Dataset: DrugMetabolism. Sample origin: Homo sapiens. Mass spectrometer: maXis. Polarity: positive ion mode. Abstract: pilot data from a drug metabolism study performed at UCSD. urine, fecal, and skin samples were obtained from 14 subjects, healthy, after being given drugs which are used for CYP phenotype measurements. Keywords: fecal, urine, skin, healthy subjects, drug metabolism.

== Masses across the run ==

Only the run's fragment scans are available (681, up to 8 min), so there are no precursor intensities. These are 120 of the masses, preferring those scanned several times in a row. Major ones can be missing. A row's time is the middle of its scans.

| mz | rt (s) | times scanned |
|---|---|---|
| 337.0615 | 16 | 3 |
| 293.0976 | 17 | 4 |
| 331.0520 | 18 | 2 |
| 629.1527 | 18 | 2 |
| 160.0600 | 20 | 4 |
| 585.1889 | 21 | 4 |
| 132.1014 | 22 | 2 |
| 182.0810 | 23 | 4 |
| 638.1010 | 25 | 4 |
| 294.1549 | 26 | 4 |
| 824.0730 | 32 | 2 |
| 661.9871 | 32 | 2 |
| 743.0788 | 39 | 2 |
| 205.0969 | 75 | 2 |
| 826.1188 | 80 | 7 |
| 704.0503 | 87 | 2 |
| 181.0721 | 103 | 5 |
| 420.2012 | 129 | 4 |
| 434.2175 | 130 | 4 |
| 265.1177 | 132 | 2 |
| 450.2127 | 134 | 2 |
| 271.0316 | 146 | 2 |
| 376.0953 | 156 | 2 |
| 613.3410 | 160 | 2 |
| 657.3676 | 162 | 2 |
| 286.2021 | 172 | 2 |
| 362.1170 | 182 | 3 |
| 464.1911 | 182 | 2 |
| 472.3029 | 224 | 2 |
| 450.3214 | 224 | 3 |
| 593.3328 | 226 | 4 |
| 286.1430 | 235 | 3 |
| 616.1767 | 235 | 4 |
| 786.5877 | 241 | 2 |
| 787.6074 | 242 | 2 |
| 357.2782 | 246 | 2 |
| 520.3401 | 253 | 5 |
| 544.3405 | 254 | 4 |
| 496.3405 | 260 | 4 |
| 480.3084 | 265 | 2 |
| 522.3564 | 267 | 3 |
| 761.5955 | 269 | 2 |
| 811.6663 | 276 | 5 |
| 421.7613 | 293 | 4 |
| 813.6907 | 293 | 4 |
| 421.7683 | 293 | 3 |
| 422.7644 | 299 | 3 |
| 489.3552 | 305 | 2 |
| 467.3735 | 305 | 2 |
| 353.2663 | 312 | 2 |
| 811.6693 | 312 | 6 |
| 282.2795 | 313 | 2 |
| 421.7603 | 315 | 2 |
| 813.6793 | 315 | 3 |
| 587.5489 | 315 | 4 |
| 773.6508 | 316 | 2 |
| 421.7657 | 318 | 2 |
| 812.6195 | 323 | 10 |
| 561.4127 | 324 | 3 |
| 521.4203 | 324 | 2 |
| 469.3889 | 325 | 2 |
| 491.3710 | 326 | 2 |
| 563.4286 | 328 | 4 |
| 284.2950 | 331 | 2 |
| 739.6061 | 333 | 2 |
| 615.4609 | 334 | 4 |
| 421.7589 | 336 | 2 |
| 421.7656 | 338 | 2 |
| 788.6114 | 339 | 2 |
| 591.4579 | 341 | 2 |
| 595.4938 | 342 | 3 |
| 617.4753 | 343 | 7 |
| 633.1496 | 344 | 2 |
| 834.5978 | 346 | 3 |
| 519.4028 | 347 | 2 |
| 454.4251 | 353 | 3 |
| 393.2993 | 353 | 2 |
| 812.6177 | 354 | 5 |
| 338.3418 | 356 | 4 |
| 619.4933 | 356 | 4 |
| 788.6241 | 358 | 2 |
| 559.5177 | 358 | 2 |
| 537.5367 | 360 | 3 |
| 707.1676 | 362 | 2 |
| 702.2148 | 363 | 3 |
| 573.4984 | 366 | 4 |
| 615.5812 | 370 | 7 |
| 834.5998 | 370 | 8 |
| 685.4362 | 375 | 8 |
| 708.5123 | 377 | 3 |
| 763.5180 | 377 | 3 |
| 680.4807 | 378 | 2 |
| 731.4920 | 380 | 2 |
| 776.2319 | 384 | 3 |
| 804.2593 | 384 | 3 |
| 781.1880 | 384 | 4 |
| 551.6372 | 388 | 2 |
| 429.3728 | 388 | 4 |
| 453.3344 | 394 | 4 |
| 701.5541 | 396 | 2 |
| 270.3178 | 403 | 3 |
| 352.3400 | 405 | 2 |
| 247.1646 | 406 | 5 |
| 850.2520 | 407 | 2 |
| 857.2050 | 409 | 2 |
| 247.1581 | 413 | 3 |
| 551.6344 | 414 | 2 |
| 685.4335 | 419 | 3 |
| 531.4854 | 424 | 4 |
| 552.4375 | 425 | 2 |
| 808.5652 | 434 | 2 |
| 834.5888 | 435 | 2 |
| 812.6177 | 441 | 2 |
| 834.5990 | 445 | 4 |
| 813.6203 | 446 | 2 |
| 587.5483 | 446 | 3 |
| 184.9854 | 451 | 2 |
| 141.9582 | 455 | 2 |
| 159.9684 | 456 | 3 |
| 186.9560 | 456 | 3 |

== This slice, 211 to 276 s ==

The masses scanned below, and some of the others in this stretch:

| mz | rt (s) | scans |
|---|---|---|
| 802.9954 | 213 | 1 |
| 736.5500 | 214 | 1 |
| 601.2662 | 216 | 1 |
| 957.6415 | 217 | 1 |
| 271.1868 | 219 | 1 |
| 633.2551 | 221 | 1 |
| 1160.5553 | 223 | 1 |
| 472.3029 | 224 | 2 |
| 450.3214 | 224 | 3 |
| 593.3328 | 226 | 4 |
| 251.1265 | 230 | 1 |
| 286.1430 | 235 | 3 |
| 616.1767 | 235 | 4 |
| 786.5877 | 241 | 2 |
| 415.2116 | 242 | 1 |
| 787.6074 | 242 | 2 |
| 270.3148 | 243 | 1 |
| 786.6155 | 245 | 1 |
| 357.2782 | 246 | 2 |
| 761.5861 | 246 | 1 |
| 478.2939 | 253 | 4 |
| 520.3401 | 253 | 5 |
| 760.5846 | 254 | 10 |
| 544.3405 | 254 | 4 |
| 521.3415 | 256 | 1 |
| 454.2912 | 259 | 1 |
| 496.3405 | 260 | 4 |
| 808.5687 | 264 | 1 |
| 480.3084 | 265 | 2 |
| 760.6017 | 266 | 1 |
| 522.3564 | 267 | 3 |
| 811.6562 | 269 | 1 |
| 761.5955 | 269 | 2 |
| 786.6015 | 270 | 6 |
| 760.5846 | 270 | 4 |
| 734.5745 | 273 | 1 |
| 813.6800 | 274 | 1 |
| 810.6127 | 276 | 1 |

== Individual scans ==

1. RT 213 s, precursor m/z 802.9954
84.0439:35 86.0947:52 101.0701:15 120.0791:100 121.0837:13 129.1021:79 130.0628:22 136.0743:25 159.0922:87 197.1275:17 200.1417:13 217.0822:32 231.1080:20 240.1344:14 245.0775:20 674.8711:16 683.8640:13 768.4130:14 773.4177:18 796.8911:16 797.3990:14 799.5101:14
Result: Small ions: 101.0701 C4H9N2O+, 86.0947 C5H12N+.

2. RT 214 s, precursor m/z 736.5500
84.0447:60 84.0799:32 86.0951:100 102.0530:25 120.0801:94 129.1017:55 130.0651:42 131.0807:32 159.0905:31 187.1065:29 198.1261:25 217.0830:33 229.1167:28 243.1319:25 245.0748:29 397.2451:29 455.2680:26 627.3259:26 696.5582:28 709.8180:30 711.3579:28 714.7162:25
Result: Small ions: 130.0651 C9H8N+, 102.0530 C4H8NO2+, 86.0951 C5H12N+, 84.0799 C5H10N+, 84.0447 C4H6NO+.

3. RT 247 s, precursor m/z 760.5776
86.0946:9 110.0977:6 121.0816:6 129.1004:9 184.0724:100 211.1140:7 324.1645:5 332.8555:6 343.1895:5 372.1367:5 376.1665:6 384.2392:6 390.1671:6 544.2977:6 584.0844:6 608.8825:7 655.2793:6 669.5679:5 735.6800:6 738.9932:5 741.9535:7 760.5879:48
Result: Tentatively the lipid PC 34:1 (C42H82NO8P, [M+H]+).

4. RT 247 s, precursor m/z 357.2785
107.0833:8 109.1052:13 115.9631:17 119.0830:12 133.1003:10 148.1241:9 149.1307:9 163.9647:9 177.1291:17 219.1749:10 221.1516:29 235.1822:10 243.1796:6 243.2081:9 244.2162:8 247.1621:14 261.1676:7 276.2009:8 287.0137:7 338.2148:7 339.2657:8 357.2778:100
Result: Losses from the precursor: H2O to 339.2657. Fragments: 221.1516 C14H21O2+, 219.1749 C15H23O+, 149.1307 C11H17+, 133.1003 C10H13+. Tentative composition C24H37O2+.

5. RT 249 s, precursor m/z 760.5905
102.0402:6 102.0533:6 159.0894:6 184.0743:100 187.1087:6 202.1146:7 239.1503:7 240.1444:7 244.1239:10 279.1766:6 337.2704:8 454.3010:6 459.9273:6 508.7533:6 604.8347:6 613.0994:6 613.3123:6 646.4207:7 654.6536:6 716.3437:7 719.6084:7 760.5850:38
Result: Tentatively the lipid PC 34:1 (C42H82NO8P, [M+H]+). A better scan would help confirm this.

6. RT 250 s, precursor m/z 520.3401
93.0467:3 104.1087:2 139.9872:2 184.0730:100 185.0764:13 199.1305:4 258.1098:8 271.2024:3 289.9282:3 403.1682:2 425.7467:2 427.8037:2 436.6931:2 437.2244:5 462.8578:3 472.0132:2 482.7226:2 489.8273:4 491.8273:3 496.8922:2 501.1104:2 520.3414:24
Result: Tentatively the lipid LPC 18:2 (C26H50NO7P, [M+H]+).

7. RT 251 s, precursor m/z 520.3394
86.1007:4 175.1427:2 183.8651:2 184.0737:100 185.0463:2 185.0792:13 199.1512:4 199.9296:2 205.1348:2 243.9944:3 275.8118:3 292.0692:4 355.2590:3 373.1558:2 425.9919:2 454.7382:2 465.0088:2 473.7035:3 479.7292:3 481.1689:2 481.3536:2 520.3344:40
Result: Probably LPC 18:2, C26H50NO7P, as [M+H]+.

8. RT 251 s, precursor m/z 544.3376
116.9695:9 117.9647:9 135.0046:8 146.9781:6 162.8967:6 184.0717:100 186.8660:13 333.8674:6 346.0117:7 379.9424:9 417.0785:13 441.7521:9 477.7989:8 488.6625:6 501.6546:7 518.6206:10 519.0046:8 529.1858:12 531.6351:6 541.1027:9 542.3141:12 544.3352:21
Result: Tentatively the lipid LPC 20:4 (C28H50NO7P, [M+H]+). A better scan would help confirm this.

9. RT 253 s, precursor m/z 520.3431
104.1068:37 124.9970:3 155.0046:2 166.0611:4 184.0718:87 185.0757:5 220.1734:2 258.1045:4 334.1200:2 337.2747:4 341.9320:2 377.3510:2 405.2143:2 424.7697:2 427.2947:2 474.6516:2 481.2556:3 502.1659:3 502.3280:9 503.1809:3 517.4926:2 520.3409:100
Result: Losses from the precursor: H2O to 502.3280. Ion C26H51NO7P+, likely [M+H]+ of C26H50NO7P; structure open. Likely class: Glycerophospholipids.

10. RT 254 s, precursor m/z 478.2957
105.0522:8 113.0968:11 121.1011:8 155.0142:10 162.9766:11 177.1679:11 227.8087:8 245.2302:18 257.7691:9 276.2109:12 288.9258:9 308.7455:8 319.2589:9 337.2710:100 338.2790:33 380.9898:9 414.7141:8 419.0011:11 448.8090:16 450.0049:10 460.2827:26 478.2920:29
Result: Losses from the precursor: H2O to 460.2827. Assigned ions: 460.2827 C23H43NO6P+, 338.2790 C17H41NO3P+, 337.2710 C21H37O3+. Probably LPE 18:2, C23H44NO7P, as [M+H]+.

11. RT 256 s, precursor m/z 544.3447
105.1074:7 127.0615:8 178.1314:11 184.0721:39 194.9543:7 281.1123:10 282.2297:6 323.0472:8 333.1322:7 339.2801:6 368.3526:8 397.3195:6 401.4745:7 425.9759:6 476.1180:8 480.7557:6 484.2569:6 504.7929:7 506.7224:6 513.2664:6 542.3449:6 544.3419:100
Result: Ion formula C28H51NO7P+; adduct and structure open. A better scan would help confirm this.

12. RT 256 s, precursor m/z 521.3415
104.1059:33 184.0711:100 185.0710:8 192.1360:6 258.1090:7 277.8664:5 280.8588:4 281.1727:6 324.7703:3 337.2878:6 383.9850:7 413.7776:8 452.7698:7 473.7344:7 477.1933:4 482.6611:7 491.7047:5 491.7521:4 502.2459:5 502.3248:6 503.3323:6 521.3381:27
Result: Tentatively the lipid LPC 18:2 (C26H50NO7P, [M+H]+). The selected precursor is its M+1 isotope peak.

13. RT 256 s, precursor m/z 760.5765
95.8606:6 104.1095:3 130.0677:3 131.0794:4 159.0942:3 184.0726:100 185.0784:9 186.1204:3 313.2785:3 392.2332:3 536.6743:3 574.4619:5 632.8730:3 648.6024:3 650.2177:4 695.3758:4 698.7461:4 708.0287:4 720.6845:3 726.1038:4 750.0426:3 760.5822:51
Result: Tentatively the lipid PC 34:1 (C42H82NO8P, [M+H]+). A better scan would help confirm this.

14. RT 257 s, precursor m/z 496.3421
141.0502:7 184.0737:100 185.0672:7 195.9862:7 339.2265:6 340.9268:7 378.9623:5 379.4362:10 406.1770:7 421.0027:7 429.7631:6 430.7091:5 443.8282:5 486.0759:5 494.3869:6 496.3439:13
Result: Ion formula C24H51NO7P+; adduct and structure open. A better scan would help confirm this.

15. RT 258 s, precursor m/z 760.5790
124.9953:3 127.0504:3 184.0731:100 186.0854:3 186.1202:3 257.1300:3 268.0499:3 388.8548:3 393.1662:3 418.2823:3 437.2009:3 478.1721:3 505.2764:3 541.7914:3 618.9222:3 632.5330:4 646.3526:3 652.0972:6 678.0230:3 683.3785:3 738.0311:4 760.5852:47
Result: Probably PC 34:1, C42H82NO8P, as [M+H]+.

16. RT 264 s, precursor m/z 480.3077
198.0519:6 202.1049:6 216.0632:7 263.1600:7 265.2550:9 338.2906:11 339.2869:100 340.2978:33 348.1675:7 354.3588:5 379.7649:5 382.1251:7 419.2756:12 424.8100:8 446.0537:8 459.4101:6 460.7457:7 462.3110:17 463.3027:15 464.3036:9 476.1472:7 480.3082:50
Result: Assigned product ions: 339.2869 C21H39O3+, 198.0519 C5H13NO5P+. Level 3: LPE 18:1 | C23H46NO7P | [M+H]+.

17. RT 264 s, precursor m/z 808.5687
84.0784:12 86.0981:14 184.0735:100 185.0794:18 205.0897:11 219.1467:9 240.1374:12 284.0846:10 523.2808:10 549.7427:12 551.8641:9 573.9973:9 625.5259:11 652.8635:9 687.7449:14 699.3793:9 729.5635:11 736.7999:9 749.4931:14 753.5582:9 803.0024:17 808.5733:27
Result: Losses from the precursor: C3H9N to 749.4931. Assigned product ions: 749.4931 C39H74O11P+, 625.5259 C38H74O4P+. Tentative composition C42H83NO11P+. Likely class: Glycerophospholipids.
Candidates, with the chance of each: CCCCCCCCCCCCCCCC(=O)OCC(COP(=O)([O-])OCC[N+](C)(C)C)OC(=O)CCCCCCCC1OOC(CCCCCCCC)O1 as [M+H]+ (39%); CCCCCCCCCCCCCCCC(=O)OCC(COP(=O)(O)OCC[N+](C)(C)C)OC(=O)CCCCCCCC1OOOC1CCCCCCCC as [M]+ (12%); not listed (49%)

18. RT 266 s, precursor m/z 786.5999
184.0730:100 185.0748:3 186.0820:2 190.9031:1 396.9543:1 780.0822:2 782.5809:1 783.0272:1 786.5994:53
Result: phosphatidylcholine; PC 36:2; C44H84NO8P; [M+H]+.

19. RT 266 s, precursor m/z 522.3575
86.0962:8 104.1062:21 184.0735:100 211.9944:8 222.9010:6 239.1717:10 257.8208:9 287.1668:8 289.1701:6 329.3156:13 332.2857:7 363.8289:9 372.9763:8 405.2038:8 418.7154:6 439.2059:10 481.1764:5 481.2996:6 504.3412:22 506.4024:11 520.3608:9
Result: Fragment formulas: 504.3412 C26H51NO6P+, 329.3156 C24H41+, 104.1062 C5H14NO+. lysophosphatidylcholine; LPC 18:1; C26H52NO7P; [M+H]+. Double-bond position and branching are not determined.

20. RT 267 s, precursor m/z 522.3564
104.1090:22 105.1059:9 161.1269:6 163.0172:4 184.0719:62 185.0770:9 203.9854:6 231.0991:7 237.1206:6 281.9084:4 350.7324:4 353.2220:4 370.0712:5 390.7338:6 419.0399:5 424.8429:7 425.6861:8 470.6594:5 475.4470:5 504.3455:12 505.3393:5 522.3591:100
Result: Ion formula C26H53NO7P+; adduct and structure open. Likely class: Glycerophospholipids.

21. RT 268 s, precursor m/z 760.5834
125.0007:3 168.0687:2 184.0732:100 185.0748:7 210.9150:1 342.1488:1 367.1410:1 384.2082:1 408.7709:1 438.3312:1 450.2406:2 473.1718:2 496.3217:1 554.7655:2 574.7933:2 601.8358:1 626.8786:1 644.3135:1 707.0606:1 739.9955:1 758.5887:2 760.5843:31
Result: phosphatidylcholine; PC 34:1; C42H82NO8P; [M+H]+. Only the total of carbons and double bonds is known.

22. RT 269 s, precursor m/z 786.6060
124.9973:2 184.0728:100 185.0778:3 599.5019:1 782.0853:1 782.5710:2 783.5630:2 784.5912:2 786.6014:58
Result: Ion formula C44H85NO8P+; adduct and structure open. Likely class: Glycerophospholipids.

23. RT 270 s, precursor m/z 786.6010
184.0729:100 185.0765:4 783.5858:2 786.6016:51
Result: Tentative composition C44H85NO8P+. Likely class: Glycerophospholipids.

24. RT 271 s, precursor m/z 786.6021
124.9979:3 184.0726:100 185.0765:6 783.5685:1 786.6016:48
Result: Ion formula C44H85NO8P+; adduct and structure open. Likely class: Glycerophospholipids.

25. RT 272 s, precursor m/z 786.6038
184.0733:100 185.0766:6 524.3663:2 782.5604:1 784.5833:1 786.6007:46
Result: Lipid: PC 36:2 (C44H84NO8P, [M+H]+).

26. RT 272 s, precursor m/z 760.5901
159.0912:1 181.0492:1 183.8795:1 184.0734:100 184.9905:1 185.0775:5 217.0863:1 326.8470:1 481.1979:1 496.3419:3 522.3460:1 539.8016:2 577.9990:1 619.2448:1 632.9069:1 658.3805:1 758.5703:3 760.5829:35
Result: Ion C42H83NO8P+, likely [M+H]+ of C42H82NO8P; structure open. Likely class: Glycerophospholipids.

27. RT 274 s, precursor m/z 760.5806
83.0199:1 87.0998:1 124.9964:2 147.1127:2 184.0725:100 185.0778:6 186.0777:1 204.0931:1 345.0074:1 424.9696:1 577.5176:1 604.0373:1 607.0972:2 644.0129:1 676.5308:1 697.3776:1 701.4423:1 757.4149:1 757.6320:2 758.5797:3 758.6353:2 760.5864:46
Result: phosphatidylcholine; PC 34:1; C42H82NO8P; [M+H]+.

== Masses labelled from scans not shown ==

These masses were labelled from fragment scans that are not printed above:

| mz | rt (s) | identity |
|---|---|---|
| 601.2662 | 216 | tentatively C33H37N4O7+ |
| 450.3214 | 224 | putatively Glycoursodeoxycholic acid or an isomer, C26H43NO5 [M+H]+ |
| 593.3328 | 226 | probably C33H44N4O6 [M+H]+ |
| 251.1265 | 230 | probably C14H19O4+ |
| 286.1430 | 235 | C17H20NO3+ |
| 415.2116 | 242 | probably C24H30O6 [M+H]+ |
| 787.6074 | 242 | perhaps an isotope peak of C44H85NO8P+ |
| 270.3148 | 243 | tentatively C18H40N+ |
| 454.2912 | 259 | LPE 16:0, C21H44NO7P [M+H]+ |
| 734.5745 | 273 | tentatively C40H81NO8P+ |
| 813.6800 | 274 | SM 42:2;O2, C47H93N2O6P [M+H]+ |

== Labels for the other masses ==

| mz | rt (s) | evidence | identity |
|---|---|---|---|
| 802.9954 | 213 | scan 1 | not assigned |
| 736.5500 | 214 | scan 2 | not assigned |
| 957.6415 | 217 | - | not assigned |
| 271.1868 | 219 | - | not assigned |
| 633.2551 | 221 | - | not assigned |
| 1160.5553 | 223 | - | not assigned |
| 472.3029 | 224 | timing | probably [M+Na]+ of the molecule that gives 450.3214 (putatively Glycoursodeoxycholic acid or an isomer) |
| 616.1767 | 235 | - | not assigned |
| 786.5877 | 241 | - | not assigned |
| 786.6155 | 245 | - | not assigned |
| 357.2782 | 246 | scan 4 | tentatively C24H37O2+ |
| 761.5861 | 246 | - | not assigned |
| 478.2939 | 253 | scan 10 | likely LPE 18:2, C23H44NO7P [M+H]+ |
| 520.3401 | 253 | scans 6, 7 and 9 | likely LPC 18:2, C26H50NO7P [M+H]+ |
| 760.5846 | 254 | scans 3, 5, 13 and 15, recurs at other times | likely PC 34:1, C42H82NO8P [M+H]+ (perhaps background, or a peak's tail) |
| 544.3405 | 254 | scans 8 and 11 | tentatively LPC 20:4, C28H50NO7P [M+H]+ |
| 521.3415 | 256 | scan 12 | perhaps an isotope peak of C26H51NO7P+ |
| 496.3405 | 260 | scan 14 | probably C24H51NO7P+ |
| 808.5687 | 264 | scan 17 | tentatively C42H83NO11P+ |
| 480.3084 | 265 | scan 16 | LPE 18:1, C23H46NO7P [M+H]+ |
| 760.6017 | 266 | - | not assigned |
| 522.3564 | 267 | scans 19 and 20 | LPC 18:1, C26H52NO7P [M+H]+ |
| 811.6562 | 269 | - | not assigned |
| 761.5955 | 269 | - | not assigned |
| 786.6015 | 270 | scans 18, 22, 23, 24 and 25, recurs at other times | PC 36:2, C44H84NO8P [M+H]+ (perhaps background, or a peak's tail) |
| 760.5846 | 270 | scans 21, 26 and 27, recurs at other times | PC 34:1, C42H82NO8P [M+H]+ (perhaps background, or a peak's tail) |
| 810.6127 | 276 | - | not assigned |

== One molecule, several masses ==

- At 224 s, 2 masses probably come from one molecule, putatively Glycoursodeoxycholic acid or an isomer (C26H43NO5): 450.3214 [M+H]+ and 472.3029 [M+Na]+.